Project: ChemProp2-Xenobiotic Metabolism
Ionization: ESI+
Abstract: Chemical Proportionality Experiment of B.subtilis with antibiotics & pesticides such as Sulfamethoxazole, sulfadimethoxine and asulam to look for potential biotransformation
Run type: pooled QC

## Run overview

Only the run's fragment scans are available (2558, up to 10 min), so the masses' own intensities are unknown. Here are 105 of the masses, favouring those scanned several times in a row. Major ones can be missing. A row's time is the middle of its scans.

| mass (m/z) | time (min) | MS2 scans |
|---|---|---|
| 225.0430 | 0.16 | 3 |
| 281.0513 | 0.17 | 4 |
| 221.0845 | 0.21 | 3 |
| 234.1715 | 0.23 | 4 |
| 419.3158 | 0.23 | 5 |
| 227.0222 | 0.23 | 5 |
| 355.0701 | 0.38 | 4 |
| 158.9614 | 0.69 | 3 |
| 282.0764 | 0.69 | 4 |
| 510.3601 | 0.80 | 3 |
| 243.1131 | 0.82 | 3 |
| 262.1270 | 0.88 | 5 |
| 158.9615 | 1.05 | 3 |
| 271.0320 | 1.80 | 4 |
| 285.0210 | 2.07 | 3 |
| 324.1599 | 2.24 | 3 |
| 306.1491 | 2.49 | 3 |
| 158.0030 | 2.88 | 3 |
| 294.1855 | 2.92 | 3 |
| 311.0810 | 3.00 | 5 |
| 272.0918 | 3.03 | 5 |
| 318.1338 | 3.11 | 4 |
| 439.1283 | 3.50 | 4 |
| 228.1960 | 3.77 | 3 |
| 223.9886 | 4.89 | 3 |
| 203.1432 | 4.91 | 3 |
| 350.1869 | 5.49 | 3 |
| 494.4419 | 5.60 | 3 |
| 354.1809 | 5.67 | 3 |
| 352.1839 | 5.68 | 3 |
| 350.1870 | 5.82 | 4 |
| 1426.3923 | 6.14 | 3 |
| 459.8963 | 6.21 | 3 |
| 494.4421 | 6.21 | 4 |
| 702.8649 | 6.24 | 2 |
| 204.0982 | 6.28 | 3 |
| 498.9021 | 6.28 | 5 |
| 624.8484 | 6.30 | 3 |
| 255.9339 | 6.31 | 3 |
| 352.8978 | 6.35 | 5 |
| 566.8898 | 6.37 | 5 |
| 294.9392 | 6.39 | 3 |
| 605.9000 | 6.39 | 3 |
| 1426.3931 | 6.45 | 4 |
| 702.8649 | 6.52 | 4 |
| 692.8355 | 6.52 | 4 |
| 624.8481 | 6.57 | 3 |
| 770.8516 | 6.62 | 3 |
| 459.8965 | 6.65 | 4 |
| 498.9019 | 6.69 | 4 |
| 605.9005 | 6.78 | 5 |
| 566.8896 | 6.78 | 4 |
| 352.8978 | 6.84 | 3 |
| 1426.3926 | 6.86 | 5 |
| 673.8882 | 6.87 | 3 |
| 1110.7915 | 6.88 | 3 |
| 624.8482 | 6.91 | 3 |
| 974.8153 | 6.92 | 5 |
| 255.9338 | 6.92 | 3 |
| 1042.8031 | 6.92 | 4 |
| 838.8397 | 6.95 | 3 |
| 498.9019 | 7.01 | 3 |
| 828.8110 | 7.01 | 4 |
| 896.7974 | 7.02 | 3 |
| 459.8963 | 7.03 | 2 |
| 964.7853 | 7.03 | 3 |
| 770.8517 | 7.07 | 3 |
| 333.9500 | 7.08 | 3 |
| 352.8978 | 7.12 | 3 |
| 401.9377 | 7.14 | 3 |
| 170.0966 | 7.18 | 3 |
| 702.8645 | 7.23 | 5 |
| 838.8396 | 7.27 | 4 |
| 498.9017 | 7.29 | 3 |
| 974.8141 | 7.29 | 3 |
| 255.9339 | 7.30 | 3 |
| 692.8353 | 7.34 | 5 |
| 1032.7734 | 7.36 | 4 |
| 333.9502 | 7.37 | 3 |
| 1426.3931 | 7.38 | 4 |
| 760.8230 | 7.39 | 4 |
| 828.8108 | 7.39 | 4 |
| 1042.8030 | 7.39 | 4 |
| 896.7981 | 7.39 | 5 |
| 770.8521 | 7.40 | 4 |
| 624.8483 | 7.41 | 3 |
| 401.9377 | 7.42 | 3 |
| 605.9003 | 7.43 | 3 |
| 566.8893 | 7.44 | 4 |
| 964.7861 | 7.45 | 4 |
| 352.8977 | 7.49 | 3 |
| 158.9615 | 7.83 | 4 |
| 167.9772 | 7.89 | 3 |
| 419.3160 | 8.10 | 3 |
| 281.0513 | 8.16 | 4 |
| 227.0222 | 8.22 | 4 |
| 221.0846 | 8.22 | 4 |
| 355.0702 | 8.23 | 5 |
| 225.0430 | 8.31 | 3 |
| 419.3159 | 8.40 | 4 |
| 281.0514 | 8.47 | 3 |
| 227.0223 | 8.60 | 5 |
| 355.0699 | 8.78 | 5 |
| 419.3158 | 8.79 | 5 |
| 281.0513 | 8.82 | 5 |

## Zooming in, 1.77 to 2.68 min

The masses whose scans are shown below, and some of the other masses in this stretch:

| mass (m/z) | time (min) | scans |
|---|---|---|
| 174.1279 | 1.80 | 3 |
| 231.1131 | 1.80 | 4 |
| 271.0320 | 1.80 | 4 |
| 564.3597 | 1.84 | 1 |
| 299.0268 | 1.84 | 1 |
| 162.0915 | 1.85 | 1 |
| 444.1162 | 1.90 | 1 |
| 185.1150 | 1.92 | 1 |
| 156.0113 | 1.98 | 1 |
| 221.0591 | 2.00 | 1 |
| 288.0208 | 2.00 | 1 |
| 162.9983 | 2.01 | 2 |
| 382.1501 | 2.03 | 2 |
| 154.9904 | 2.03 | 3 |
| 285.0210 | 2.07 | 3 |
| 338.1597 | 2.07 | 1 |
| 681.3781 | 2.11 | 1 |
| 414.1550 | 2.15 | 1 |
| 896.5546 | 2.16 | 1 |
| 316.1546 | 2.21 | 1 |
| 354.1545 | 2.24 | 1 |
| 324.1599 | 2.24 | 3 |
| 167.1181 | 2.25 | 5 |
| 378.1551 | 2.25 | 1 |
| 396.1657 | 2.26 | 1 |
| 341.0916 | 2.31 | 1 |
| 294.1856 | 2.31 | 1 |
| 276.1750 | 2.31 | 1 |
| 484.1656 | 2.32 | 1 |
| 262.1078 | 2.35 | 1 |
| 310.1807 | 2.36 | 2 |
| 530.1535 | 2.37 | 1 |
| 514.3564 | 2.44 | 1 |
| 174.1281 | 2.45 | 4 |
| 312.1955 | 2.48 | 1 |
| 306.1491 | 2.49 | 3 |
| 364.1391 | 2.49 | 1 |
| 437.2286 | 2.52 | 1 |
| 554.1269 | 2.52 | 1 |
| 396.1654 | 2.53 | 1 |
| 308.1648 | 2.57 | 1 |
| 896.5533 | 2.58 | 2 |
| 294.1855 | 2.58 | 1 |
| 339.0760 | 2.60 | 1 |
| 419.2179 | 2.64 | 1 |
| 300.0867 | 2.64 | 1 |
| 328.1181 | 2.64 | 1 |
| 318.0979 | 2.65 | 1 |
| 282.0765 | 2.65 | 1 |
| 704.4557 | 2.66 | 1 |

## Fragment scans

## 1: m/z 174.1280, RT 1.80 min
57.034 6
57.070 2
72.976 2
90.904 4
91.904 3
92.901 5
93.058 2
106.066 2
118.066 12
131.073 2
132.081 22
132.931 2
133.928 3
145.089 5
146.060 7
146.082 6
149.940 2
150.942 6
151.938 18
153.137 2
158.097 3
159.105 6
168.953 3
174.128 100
Losses from the precursor: C3H6 to 132.081, C4H8 to 118.066. The ion is C12H16N+. A better scan would help confirm this.

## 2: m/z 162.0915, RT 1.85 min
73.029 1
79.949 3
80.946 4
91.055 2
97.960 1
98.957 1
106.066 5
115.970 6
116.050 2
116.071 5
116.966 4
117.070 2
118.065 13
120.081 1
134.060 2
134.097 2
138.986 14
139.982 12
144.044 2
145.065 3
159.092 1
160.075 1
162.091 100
Losses from the precursor: NH3 to 145.065, CO to 134.097, C2H4 to 134.060, CH3NO to 117.070. Assigned ions: 145.065 C10H9O+, 134.097 C9H12N+, 118.065 C8H8N+, 106.066 C7H8N+. Tentative composition C10H12NO+.

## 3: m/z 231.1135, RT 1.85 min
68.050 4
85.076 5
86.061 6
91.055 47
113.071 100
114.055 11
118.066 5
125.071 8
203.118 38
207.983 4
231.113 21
Losses from the precursor: CO to 203.118. Tentative composition C13H15N2O2+. Estimated probability 0.51.

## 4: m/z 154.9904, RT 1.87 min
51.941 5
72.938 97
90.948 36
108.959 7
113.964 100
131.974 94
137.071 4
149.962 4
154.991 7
Reads as inorganic or metal-containing ion. Estimated probability 0.80.

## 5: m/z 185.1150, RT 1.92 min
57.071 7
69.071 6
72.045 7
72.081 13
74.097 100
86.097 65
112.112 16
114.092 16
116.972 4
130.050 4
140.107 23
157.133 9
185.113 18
Low-mass fragments fit 114.092 C6H12NO+, 112.112 C7H14N+.

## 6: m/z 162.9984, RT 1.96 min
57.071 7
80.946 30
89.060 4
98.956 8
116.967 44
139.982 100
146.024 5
Reads as inorganic or metal-containing ion. Estimated probability 0.80.

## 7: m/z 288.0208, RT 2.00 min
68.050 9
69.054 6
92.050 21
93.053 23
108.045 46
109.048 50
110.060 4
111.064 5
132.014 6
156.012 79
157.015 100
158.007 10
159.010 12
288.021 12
The ion is C10H11ClN3O3S+. Estimated probability 0.92.

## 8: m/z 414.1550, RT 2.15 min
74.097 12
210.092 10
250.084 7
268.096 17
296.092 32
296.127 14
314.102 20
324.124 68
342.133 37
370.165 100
Losses from the precursor: CO2 to 370.165. Assigned product ions: 370.165 C21H24NO5+, 324.124 C19H18NO4+, 296.092 C17H14NO4+, 210.092 C14H12NO+, 74.097 C4H12N+. Tentative composition C22H24NO7+. Estimated probability 0.85.

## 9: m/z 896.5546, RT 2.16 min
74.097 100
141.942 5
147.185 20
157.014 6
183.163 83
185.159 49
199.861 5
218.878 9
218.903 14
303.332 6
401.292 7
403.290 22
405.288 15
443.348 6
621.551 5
Low-mass fragments fit 157.014 C6H5O5+, 74.097 C4H12N+.

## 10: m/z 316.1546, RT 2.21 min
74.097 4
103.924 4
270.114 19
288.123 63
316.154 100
Losses from the precursor: C2H4 to 288.123, C2H6O to 270.114. Fragment formulas: 288.123 C16H18NO4+, 270.114 C16H16NO3+. Ion C18H22NO4+, likely [M+H]+ of C18H21NO4; structure open. Estimated probability 0.90.
Ranked candidates for C18H23NO5 [M+H-H2O]+: CCOC(=O)C1=C(C)NC(C)=C(C(=O)OCC)C1c1ccc(C)o1 0.11; other 0.89

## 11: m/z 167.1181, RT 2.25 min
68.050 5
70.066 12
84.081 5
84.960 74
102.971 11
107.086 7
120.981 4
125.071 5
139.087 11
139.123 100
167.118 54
Losses from the precursor: CO to 139.123, C2H4 to 139.087. Tentative composition C9H15N2O+. Estimated probability 0.77.

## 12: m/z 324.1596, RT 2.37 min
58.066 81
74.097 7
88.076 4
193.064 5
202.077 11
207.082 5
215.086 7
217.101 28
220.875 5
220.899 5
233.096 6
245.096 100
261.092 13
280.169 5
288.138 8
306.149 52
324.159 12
Losses from the precursor: H2O to 306.149. Ion C20H22NO3+, likely [M+H]+ of C20H21NO3; structure open. A better scan would help confirm this. Estimated probability 0.71.
Ranked candidates for C20H21NO3 [M+H]+: CN(C)CCC=C1c2ccccc2COc2ccc(C(=O)O)cc21 0.36; other 0.64

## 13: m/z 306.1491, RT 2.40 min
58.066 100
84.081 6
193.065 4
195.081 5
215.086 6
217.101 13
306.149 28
Tentative composition C20H20NO2+. Estimated probability 0.57.

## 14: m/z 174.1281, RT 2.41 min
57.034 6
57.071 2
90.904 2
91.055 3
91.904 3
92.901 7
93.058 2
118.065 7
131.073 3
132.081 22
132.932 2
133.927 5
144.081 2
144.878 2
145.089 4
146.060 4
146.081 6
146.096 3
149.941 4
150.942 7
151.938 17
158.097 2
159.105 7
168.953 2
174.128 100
Losses from the precursor: C3H6 to 132.081, C4H8 to 118.065. Peaks explained: 132.081 C9H10N+, 118.065 C8H8N+. [M+H]+ of C12H15N, probably 2,2,4-Trimethyl-1,2-dihydroquinoline, CC1=CC(C)(C)Nc2ccccc21.

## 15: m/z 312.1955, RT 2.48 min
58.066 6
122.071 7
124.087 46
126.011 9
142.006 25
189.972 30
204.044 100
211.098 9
Tentative composition C20H26NO2+. Some main peaks are unassigned, so the spectrum may be mixed.

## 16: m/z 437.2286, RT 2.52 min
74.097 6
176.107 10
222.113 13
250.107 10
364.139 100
Tentative formulas, best first: C22H33N2O7+, score 0.59. Under C22H33N2O7+: assigned ions: 364.139 C18H22NO7+, 222.113 C12H16NO3+.

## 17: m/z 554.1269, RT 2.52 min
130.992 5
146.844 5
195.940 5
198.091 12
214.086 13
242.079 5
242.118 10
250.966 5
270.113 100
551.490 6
Tentative formulas, best first: C20H29NO15P+, score 0.28.

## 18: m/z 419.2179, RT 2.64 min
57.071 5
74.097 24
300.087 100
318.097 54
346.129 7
Tentative formulas, best first: C22H31N2O6+, score 0.11.

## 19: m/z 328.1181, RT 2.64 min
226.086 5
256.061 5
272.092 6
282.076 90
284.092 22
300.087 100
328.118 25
Ion C18H18NO5+, likely [M+H]+ of C18H17NO5; structure open. Estimated probability 0.92.

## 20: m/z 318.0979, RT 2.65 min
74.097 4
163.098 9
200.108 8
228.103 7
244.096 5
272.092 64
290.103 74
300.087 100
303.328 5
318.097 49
The ion is C16H16NO6+. Estimated probability 0.97.

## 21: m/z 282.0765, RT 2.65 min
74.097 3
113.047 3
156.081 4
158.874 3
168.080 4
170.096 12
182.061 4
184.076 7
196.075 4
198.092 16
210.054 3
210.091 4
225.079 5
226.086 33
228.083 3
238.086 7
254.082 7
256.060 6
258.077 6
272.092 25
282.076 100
The ion is C16H12NO4+. Another ion of the same compound would help confirm this. Estimated probability 0.92.

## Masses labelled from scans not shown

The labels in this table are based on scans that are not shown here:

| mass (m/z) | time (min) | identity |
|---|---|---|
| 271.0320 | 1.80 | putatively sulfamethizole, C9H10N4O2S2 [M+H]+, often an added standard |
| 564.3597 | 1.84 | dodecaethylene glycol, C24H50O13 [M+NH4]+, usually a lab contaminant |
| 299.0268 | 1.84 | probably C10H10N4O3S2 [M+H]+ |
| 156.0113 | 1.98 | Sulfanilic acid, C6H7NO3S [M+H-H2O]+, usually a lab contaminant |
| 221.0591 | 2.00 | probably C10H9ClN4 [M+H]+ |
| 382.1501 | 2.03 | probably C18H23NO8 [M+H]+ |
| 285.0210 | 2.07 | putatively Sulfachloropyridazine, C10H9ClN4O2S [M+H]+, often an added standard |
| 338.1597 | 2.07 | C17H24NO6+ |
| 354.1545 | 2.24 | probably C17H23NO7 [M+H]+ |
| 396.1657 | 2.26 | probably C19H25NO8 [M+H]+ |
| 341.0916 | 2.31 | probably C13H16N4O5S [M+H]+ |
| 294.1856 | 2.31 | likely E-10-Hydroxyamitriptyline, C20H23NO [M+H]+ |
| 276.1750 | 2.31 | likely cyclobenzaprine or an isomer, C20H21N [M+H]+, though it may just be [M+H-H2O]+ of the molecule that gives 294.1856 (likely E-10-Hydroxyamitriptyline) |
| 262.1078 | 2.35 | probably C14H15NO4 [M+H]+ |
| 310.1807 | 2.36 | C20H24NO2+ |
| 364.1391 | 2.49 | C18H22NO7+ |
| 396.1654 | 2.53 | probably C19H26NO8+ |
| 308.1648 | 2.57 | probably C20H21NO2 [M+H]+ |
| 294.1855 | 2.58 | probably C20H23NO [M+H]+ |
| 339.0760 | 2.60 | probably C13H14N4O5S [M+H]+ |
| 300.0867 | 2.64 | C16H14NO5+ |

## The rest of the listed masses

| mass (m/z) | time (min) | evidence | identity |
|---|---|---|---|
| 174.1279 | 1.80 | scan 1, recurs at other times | probably C12H16N+ (perhaps background, or a peak's tail) |
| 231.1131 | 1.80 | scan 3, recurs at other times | tentatively C13H15N2O2+ (perhaps background, or a peak's tail) |
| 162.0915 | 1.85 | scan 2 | tentatively C10H12NO+ |
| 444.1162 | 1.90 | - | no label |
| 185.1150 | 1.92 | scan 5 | no label |
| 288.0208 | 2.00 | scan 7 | C10H11ClN3O3S+ |
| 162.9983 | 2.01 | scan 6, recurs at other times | probably an inorganic or metal-containing ion (perhaps background, or a peak's tail) |
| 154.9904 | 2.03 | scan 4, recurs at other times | probably an inorganic or metal-containing ion (perhaps background, or a peak's tail) |
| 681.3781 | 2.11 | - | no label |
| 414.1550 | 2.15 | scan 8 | tentatively C22H24NO7+ |
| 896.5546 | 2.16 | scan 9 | no label |
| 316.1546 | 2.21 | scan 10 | probably C18H21NO4 [M+H]+ |
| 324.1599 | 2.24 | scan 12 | probably C20H21NO3 [M+H]+ |
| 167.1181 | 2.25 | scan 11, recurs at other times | tentatively C9H15N2O+ (perhaps background, or a peak's tail) |
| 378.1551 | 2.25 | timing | probably [M+H-H2O]+ of the molecule that gives 396.1657 (C19H25NO8) |
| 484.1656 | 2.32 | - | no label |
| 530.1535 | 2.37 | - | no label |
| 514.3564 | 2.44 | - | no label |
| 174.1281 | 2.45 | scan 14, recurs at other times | likely 2,2,4-Trimethyl-1,2-dihydroquinoline, C12H15N [M+H]+, usually a lab contaminant (perhaps background, or a peak's tail) |
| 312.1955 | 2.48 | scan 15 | tentatively C20H26NO2+ (the spectrum may be mixed) |
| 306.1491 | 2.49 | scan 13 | tentatively C20H20NO2+ |
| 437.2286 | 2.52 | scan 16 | no label |
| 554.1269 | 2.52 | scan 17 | no label |
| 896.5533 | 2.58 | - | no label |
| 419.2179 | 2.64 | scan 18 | no label |
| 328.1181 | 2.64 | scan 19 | probably C18H17NO5 [M+H]+ |
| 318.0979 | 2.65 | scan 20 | C16H16NO6+ |
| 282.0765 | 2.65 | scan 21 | probably C16H12NO4+ |
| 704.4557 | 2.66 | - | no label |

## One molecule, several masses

- At 2.26 min, 2 masses probably come from one molecule, C19H25NO8: 396.1657 [M+H]+ and 378.1551 [M+H-H2O]+.